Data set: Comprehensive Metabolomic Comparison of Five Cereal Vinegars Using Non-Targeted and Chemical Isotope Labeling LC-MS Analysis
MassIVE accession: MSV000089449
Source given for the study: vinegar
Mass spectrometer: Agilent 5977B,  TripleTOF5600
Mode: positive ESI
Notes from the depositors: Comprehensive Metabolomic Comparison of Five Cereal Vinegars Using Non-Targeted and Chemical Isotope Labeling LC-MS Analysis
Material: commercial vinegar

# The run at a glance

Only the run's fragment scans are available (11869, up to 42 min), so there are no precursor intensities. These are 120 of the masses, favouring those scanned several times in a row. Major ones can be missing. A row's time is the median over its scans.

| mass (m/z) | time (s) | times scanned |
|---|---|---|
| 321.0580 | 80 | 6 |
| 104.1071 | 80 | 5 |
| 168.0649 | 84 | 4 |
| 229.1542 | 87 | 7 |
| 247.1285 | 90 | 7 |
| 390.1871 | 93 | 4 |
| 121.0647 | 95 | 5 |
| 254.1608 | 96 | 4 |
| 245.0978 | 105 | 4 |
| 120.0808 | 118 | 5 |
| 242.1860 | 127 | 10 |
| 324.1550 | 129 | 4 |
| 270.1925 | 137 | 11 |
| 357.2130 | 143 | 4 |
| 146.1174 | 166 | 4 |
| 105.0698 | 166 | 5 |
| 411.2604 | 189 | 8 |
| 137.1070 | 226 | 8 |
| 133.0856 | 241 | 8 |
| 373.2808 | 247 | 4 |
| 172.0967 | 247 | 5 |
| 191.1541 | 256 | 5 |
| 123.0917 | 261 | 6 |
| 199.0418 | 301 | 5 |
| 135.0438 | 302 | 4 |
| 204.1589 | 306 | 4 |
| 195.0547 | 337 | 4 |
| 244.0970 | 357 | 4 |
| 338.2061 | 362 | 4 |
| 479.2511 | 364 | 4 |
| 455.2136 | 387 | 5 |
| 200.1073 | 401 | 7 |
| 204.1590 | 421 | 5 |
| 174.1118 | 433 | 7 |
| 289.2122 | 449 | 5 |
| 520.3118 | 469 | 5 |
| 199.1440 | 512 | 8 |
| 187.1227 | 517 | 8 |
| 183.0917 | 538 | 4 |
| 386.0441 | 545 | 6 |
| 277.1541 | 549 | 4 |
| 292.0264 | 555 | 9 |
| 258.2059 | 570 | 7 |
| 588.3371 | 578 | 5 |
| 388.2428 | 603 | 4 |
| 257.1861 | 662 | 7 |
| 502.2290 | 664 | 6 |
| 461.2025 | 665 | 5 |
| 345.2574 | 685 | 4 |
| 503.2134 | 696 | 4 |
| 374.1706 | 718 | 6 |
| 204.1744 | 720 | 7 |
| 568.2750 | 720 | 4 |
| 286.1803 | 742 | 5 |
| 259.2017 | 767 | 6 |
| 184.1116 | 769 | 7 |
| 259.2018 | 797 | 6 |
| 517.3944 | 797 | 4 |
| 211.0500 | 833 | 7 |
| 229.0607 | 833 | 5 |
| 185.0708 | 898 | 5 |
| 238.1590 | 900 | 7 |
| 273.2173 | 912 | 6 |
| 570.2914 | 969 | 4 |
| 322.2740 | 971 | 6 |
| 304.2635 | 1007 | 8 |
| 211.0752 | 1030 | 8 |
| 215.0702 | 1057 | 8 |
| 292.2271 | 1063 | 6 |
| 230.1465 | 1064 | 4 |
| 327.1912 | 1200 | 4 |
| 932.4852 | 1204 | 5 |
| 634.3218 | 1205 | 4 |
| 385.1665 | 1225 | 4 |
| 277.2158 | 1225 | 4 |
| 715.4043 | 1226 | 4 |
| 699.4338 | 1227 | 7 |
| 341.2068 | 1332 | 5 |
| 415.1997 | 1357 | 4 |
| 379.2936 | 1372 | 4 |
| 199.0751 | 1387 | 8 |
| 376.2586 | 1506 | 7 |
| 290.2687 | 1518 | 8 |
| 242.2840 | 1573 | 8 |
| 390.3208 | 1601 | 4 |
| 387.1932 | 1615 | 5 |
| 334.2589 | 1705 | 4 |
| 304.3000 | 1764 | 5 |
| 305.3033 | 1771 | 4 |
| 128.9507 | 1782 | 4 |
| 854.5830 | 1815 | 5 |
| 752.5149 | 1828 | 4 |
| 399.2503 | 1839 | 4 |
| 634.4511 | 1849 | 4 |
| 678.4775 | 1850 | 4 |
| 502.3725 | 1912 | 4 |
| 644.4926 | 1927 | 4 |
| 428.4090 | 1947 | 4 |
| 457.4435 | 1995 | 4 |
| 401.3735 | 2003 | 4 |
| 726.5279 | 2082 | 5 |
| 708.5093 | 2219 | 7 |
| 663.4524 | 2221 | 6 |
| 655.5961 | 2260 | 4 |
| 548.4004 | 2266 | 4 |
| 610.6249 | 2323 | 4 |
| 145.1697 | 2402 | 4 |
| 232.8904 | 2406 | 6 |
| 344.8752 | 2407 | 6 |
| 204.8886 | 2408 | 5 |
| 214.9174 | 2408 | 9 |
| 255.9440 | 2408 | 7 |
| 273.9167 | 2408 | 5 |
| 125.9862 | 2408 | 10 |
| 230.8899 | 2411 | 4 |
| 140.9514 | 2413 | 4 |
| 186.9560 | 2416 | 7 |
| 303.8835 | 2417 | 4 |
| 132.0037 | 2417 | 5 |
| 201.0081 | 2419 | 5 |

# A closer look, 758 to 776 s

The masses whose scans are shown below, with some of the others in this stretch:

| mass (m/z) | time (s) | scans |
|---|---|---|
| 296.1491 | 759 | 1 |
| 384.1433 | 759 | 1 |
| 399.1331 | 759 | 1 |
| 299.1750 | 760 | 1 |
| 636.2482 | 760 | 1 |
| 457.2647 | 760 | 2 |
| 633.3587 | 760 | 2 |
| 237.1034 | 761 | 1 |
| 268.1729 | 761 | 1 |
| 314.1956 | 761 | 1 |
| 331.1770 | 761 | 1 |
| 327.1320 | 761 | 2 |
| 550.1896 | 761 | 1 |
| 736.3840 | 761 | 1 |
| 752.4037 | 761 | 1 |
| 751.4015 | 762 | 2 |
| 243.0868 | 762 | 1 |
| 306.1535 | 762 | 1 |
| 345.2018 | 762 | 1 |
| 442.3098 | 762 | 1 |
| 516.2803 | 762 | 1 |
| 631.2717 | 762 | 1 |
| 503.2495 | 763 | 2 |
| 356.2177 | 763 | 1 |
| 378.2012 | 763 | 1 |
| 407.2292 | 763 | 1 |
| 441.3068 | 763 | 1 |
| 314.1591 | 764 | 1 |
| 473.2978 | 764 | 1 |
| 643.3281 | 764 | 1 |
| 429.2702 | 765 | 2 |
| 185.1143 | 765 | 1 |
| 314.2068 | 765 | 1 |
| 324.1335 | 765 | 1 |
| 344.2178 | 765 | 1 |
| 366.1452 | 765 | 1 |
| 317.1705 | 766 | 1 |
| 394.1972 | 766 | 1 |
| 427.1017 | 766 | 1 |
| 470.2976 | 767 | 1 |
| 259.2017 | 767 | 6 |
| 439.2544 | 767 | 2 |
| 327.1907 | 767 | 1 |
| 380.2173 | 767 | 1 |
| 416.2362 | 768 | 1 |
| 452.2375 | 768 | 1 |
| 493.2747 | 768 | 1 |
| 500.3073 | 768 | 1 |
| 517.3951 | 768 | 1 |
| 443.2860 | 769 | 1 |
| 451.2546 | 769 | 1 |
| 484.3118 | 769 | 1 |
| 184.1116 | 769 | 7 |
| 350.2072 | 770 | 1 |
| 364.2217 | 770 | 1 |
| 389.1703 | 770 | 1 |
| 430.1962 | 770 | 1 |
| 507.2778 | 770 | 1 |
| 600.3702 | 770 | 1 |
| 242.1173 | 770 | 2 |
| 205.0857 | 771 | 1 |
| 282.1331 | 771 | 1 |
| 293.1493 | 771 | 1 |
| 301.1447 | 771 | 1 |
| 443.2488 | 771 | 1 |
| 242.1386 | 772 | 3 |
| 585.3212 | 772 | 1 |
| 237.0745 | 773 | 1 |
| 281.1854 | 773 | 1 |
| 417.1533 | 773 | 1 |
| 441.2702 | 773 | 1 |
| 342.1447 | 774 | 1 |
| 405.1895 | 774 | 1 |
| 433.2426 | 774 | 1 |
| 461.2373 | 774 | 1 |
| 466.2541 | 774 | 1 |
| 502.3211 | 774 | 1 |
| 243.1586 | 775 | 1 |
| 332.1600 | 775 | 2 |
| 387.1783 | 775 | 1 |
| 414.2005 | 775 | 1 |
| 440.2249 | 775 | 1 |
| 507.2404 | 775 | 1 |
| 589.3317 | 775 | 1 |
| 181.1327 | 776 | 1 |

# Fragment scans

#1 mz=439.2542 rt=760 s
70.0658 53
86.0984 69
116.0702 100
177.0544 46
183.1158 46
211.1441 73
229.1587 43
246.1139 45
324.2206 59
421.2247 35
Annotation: By mass alone: 116.0702 C5H10NO2+, 70.0658 C4H8N+. Formula: undetermined. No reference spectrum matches.

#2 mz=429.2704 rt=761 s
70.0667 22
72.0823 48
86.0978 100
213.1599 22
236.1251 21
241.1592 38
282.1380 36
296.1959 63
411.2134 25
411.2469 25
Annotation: Best ion formula, uncertain: C20H37N4O6+. This scan alone may not settle the call.
Peak assignments:
296.1959 C15H26N3O3+
241.1592 C17H21O+
236.1251 C8H18N3O5+
213.1599 C11H21N2O2+
86.0978 C5H12N+

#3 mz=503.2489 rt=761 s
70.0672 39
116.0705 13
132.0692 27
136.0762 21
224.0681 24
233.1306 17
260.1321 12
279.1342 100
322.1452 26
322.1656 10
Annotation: Best ion formula, uncertain: C25H35N4O7+.
Peak assignments:
322.1656 C17H24NO5+
322.1452 C20H20NO3+
279.1342 C14H19N2O4+
136.0762 C8H10NO+
116.0705 C5H10NO2+

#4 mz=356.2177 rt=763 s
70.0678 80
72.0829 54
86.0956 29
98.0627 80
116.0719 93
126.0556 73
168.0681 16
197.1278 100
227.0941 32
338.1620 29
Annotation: Likely formula C17H29N3O5 ([M+H]+, ion C17H30N3O5+).
Candidates for C17H29N3O5 [M+H]+, with the chance of each:
0.06 CC(C)CC(NC(=O)C(NC(=O)C1CCCN1C=O)C(C)C)C(=O)O (in silico)
0.04 CCC(C)C(NC(=O)C(NC(=O)C1CCCN1C=O)C(C)C)C(=O)O (in silico)
0.90 none of these
Peak assignments:
197.1278 C10H17N2O2+
126.0556 C6H8NO2+
116.0719 C5H10NO2+
86.0956 C5H12N+

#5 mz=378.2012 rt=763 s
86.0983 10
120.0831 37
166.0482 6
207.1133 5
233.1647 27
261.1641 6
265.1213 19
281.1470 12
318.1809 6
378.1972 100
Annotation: Likely formula C17H29N3O5 ([M+Na]+, ion C17H29N3NaO5+). This ion alone may not settle the call.
Peak assignments:
378.1972 C17H29N3NaO5+ precursor
281.1470 C12H22N2NaO4+
233.1647 C14H21N2O+
166.0482 C6H9NNaO3+

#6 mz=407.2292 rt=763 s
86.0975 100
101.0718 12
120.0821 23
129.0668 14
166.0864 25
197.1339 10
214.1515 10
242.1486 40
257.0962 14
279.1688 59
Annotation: Likely formula C20H30N4O5 ([M+H]+, ion C20H31N4O5+).
Candidates for C20H30N4O5 [M+H]+, with the chance of each:
0.13 Gln-Ile-Phe, CCC(C)C(NC(=O)C(N)CCC(N)=O)C(=O)NC(Cc1ccccc1)C(=O)O
0.13 Gln-Leu-Phe, CC(C)CC(NC(=O)C(N)CCC(N)=O)C(=O)NC(Cc1ccccc1)C(=O)O
0.03 CCC(C)C(NC(=O)C(C)NC(=O)CN)C(=O)NC(Cc1ccccc1)C(=O)O (in silico)
0.71 none of these
Peak assignments:
279.1688 C15H23N2O3+
242.1486 C11H20N3O3+
197.1339 C15H17+
166.0864 C9H12NO2+
129.0668 C5H9N2O2+
120.0821 C8H10N+
101.0718 C4H9N2O+
86.0975 C5H12N+

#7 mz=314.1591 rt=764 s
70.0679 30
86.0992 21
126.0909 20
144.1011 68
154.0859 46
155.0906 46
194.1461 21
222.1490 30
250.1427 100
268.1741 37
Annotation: Best ion formula, uncertain: C15H24NO6+.
Peak assignments:
250.1427 C14H20NO3+
222.1490 C13H20NO2+
154.0859 C8H12NO2+
144.1011 C7H14NO2+
126.0909 C7H12NO+

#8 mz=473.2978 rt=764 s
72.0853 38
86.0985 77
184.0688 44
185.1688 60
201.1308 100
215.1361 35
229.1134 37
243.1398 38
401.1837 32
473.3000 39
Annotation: Formula: undetermined. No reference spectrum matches.

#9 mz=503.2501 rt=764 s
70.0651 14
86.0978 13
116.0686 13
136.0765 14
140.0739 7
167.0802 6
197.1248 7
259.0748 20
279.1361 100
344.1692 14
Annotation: Likely formula C25H34N4O7 ([M+H]+, ion C25H35N4O7+).
Candidates for C25H34N4O7 [M+H]+, with the chance of each:
0.15 CCC(C)C(NC(=O)C1CCC(=O)N1)C(=O)N1CCCC1C(=O)NC(Cc1ccc(O)cc1)C(=O)O (in silico)
0.05 CC(C)CC(NC(=O)C1CCC(=O)N1)C(=O)N1CCCC1C(=O)NC(Cc1ccc(O)cc1)C(=O)O (in silico)
0.80 none of these
Peak assignments:
344.1692 C16H26NO7+
259.0748 C18H11O2+
197.1248 C5H17N4O4+
136.0765 C8H10NO+
86.0978 C5H12N+
70.0651 C4H8N+

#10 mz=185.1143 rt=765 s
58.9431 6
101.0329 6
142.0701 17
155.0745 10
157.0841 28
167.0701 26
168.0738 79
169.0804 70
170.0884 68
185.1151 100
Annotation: Best ion formula, uncertain: C13H14N+. What was isolated is the M+1 isotope of that ion.

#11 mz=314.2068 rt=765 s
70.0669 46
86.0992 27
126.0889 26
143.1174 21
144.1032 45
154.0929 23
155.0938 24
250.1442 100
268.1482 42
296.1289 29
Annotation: Best ion formula, uncertain: C15H28N3O4+.
Peak assignments:
250.1442 C14H20NO3+
144.1032 C7H14NO2+
143.1174 C7H15N2O+

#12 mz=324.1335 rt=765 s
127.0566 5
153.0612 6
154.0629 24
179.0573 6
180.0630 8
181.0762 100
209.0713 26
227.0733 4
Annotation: Tentatively Cc1nc(C(=O)N2CCCC2C(=O)O)cc2c1[nH]c1ccccc12 or a related isomer (C18H17N3O3, [M+H]+).
Candidates for C18H17N3O3 [M+H]+, with the chance of each:
0.44 Cc1nc(C(=O)N2CCCC2C(=O)O)cc2c1[nH]c1ccccc12
0.56 none of these
Peak assignments:
209.0713 C13H9N2O+
181.0762 C12H9N2+

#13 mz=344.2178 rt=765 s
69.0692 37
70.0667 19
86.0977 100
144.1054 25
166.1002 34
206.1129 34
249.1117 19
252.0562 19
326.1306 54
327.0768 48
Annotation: By mass alone: 86.0977 C5H12N+, 69.0692 C5H9+. Formula: undetermined. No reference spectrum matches.

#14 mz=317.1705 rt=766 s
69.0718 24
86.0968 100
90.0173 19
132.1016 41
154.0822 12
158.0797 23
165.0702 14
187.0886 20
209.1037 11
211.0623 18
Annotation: By mass alone: 86.0968 C5H12N+. Formula: undetermined. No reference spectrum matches.

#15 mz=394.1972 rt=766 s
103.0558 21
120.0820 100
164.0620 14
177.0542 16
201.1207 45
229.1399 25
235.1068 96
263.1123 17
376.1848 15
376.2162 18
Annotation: Likely formula C19H27N3O6 ([M+H]+, ion C19H28N3O6+).
Candidates for C19H27N3O6 [M+H]+, with the chance of each:
0.04 Asp-Leu-Phe, CC(C)CC(NC(=O)C(N)CC(=O)O)C(=O)NC(Cc1ccccc1)C(=O)O
0.04 Asp-Phe-Leu, CC(C)CC(NC(=O)C(Cc1ccccc1)NC(=O)C(N)CC(=O)O)C(=O)O
0.04 Phe-Asp-Ile, CCC(C)C(NC(=O)C(CC(=O)O)NC(=O)C(N)Cc1ccccc1)C(=O)O
0.03 Leu-Phe-Asp, CC(C)CC(N)C(=O)NC(Cc1ccccc1)C(=O)NC(CC(=O)O)C(=O)O
0.03 Phe-Asp-Leu, CC(C)CC(NC(=O)C(CC(=O)O)NC(=O)C(N)Cc1ccccc1)C(=O)O
0.82 none of these
Peak assignments:
376.1848 C19H26N3O5+
235.1068 C12H15N2O3+
177.0542 C10H9O3+
120.0820 C8H10N+

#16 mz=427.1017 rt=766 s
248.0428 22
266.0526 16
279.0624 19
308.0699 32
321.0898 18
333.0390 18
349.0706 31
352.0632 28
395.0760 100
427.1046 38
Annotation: Neutral losses: CH4O to 395.0760. Formula: undetermined. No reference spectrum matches.

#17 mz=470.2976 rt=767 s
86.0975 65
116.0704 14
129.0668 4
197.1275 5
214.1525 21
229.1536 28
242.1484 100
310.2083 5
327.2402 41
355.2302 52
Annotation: Likely formula C22H39N5O6 ([M+H]+, ion C22H40N5O6+).
Peak assignments:
327.2402 C16H31N4O3+
310.2083 C11H28N5O5+
242.1484 C11H20N3O3+
129.0668 C5H9N2O2+
116.0704 C5H10NO2+
86.0975 C5H12N+

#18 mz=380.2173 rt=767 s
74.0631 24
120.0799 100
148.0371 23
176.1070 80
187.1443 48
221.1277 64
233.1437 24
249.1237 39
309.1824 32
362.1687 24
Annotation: Tentatively Phe-Leu-Thr, CC(C)CC(NC(=O)C(N)Cc1ccccc1)C(=O)NC(C(=O)O)C(C)O or a related isomer (C19H29N3O5, [M+H]+).
Peak assignments:
309.1824 C16H25N2O4+
249.1237 C13H17N2O3+
221.1277 C12H17N2O2+
187.1443 C9H19N2O2+
176.1070 C11H14NO+
120.0799 C8H10N+

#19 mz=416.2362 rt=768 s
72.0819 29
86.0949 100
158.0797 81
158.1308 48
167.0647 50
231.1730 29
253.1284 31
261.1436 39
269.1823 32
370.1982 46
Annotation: By mass alone: 72.0819 C4H10N+. Formula: undetermined. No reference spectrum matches.

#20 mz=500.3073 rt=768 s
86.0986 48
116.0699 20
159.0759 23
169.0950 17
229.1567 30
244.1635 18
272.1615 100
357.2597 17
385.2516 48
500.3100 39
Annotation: Likely formula C23H41N5O7 ([M+H]+, ion C23H42N5O7+).
Peak assignments:
500.3100 C23H42N5O7+ precursor
272.1615 C12H22N3O4+
159.0759 C6H11N2O3+
116.0699 C5H10NO2+

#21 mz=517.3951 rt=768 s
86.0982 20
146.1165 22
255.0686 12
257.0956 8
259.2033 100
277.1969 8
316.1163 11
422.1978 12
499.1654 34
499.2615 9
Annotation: The ion is C26H53N4O6+. This scan alone may not settle the call.
Peak assignments:
277.1969 C21H25+
259.2033 C13H27N2O3+

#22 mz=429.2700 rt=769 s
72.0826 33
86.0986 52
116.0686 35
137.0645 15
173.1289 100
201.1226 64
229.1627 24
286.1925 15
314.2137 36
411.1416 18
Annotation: Best ion formula, uncertain: C20H37N4O6+.

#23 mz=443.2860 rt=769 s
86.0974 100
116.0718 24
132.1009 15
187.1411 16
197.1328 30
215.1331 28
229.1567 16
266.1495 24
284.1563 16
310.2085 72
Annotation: By mass alone: 116.0718 C5H10NO2+, 86.0974 C5H12N+. Formula: undetermined. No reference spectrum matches.

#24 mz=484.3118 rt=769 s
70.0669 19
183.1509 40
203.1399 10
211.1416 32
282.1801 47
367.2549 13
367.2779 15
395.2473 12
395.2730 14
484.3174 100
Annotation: Best ion formula, uncertain: C23H42N5O6+. The call may need more than this one scan.
Peak assignments:
484.3174 C23H42N5O6+ precursor
395.2473 C23H31N4O2+
367.2779 C17H39N2O6+
367.2549 C15H35N4O6+
282.1801 C14H24N3O3+
211.1416 C6H19N4O4+
203.1399 C9H19N2O3+

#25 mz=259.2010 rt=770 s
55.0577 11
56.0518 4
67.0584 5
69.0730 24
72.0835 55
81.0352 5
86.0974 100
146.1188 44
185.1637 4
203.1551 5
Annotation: By mass alone: 146.1188 C7H16NO2+, 86.0974 C5H12N+. Formula: undetermined. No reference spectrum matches.

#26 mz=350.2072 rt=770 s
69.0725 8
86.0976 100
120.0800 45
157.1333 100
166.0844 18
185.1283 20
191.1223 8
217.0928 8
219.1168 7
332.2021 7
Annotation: Tentatively Ile-Ala-Phe, CCC(C)C(N)C(=O)NC(C)C(=O)NC(Cc1ccccc1)C(=O)O or a related isomer (C18H27N3O4, [M+H]+). Likely class: Polypeptides.
Candidates for C18H27N3O4 [M+H]+, with the chance of each:
0.40 Ile-Ala-Phe, CCC(C)C(N)C(=O)NC(C)C(=O)NC(Cc1ccccc1)C(=O)O
0.06 Leu-Ala-Phe, CC(C)CC(N)C(=O)NC(C)C(=O)NC(Cc1ccccc1)C(=O)O
0.54 none of these
Peak assignments:
219.1168 C17H15+
185.1283 C9H17N2O2+
157.1333 C8H17N2O+
120.0800 C8H10N+
86.0976 C5H12N+

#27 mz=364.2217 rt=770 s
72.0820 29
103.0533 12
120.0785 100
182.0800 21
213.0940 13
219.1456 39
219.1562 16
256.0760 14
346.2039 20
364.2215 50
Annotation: Best ion formula, uncertain: C19H30N3O4+.
Peak assignments:
364.2215 C19H30N3O4+ precursor
182.0800 C9H12NO3+
103.0533 C8H7+
72.0820 C4H10N+

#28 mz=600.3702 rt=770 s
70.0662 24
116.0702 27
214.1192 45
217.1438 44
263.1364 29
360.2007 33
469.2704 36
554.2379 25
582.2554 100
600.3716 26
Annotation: By mass alone: 116.0702 C5H10NO2+, 70.0662 C4H8N+. Formula: undetermined. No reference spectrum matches.

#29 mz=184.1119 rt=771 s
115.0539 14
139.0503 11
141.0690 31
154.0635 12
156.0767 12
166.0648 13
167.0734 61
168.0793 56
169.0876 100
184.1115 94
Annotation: By mass alone: 115.0539 C9H7+. Formula: undetermined. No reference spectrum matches.

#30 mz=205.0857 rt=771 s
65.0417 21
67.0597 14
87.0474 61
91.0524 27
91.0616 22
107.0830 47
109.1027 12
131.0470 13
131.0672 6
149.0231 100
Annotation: The ion is C12H13O3+. Some main peaks are unassigned, so the spectrum may be mixed.

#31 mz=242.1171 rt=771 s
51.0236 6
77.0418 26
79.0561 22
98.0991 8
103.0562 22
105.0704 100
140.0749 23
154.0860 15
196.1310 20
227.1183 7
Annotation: Ranked ion formulas (unconfirmed): C15H16NO2+ 0.64. Top candidate: [M+H]+ of C15H15NO2. If C15H16NO2+: fragment formulas: 154.0860 C8H12NO2+, 105.0704 C8H9+, 51.0236 C4H3+. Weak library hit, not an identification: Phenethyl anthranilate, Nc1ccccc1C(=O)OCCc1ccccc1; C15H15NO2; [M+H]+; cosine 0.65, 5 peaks.

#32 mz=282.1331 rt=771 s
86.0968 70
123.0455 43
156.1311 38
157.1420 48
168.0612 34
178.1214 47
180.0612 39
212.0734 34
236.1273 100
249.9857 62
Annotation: Likely formula C14H19NO5 ([M+H]+, ion C14H20NO5+).

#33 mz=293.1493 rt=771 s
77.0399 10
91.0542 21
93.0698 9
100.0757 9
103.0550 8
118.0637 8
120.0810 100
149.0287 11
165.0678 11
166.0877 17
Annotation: Best ion formula, uncertain: C15H21N2O4+. Likely class: Carboxylic acids and derivatives.
Peak assignments:
166.0877 C9H12NO2+
120.0810 C8H10N+
103.0550 C8H7+
100.0757 C5H10NO+
93.0698 C7H9+
91.0542 C7H7+
77.0399 C6H5+

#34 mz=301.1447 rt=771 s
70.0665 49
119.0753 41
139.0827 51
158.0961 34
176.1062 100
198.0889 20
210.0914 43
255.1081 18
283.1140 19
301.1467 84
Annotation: By mass alone: 158.0961 C11H12N+. Formula: undetermined. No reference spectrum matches.

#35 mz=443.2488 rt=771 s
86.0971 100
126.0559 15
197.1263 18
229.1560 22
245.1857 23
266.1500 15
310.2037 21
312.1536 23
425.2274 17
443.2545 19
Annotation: By mass alone: 126.0559 C6H8NO2+, 86.0971 C5H12N+. Formula: undetermined. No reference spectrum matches.

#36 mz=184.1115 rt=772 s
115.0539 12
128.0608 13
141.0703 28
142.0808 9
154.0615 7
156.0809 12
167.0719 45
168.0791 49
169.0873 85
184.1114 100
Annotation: Neutral losses: C2H4 to 156.0809. By mass alone: 156.0809 C11H10N+, 141.0703 C11H9+, 115.0539 C9H7+. Formula: undetermined. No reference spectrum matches.

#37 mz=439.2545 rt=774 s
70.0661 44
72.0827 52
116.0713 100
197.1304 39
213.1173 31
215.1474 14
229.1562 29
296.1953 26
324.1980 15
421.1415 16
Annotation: Likely formula C21H34N4O6 ([M+H]+, ion C21H35N4O6+).
Peak assignments:
296.1953 C15H26N3O3+
229.1562 C11H21N2O3+
116.0713 C5H10NO2+
70.0661 C4H8N+

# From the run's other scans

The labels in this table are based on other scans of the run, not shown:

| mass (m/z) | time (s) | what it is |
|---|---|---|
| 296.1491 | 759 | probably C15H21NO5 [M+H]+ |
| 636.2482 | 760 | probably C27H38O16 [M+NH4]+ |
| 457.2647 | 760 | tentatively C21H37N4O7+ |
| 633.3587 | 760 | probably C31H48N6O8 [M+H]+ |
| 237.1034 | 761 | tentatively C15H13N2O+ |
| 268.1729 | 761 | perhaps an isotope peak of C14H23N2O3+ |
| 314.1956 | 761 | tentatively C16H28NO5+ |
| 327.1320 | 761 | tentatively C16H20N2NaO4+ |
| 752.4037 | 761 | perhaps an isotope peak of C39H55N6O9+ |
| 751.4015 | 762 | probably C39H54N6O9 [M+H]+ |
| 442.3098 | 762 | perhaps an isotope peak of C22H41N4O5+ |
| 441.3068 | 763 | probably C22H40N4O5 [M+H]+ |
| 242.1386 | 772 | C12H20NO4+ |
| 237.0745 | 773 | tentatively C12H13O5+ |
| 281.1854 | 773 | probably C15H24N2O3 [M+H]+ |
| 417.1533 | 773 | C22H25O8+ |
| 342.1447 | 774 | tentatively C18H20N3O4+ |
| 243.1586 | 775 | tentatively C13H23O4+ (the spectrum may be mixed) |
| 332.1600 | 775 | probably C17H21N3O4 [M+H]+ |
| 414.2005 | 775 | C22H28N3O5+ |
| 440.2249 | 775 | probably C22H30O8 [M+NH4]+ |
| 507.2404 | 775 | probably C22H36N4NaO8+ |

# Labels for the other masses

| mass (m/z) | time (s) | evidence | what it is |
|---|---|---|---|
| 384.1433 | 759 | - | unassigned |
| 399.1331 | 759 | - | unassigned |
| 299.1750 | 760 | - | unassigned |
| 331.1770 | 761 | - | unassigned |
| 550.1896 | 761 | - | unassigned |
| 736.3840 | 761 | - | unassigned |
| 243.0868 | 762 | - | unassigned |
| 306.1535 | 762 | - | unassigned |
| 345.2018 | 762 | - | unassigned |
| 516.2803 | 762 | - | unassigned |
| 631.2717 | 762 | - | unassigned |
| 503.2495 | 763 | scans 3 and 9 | probably C25H34N4O7 [M+H]+ |
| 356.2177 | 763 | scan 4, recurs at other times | probably C17H29N3O5 [M+H]+ (perhaps background, or a peak's tail) |
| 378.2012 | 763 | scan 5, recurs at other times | probably C17H29N3O5 [M+Na]+ (perhaps background, or a peak's tail) |
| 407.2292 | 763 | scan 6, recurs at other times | probably C20H30N4O5 [M+H]+ (perhaps background, or a peak's tail) |
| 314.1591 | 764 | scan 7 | tentatively C15H24NO6+ |
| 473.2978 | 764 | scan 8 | unassigned |
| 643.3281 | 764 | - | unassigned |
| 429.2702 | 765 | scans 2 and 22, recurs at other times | tentatively C20H37N4O6+ (perhaps background, or a peak's tail) |
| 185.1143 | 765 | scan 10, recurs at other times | perhaps an isotope peak of C13H14N+ (perhaps background, or a peak's tail) |
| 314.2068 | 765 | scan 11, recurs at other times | tentatively C15H28N3O4+ (perhaps background, or a peak's tail) |
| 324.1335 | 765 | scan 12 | tentatively Cc1nc(C(=O)N2CCCC2C(=O)O)cc2c1[nH]c1ccccc12 or an isomer, C18H17N3O3 [M+H]+ |
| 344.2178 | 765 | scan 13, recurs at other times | unassigned (perhaps background, or a peak's tail) |
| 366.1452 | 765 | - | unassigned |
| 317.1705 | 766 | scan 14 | unassigned |
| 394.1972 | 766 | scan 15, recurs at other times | probably C19H27N3O6 [M+H]+ (perhaps background, or a peak's tail) |
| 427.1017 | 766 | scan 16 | unassigned |
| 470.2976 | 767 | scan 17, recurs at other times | probably C22H39N5O6 [M+H]+ (perhaps background, or a peak's tail) |
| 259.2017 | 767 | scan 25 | unassigned |
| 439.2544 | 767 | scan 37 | probably C21H34N4O6 [M+H]+ |
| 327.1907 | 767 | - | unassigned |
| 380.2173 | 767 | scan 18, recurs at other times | tentatively Phe-Leu-Thr or an isomer, C19H29N3O5 [M+H]+ (perhaps background, or a peak's tail) |
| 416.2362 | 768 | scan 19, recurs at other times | unassigned (perhaps background, or a peak's tail) |
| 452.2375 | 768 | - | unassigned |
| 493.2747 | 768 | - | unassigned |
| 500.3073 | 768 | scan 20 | probably C23H41N5O7 [M+H]+ |
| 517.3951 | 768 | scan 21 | probably C26H53N4O6+ |
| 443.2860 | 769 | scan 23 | unassigned |
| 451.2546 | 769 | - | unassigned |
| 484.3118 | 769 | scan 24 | tentatively C23H42N5O6+ |
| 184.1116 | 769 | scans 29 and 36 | unassigned |
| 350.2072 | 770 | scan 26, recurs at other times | tentatively Ile-Ala-Phe or an isomer, C18H27N3O4 [M+H]+ (perhaps background, or a peak's tail) |
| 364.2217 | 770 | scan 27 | tentatively C19H30N3O4+ |
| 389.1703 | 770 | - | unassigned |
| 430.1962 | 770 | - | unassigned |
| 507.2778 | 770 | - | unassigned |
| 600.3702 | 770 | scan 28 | unassigned |
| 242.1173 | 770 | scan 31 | unassigned |
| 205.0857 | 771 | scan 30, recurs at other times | probably C12H13O3+ (the spectrum may be mixed) (perhaps background, or a peak's tail) |
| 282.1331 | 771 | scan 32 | probably C14H19NO5 [M+H]+ |
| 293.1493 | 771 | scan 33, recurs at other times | tentatively C15H21N2O4+ (perhaps background, or a peak's tail) |
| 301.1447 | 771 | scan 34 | unassigned |
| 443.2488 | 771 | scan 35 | unassigned |
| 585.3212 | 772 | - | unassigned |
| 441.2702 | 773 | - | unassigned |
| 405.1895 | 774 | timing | probably [M+H-H2O]+ of the molecule that gives 440.2249 (C22H30O8) |
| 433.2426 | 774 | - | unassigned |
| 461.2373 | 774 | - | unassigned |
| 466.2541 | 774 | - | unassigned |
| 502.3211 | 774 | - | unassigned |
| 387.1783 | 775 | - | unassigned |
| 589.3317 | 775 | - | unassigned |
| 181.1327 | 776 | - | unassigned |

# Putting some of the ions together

- At 775 s, 2 masses probably come from one molecule, C22H30O8: 440.2249 [M+NH4]+ and 405.1895 [M+H-H2O]+.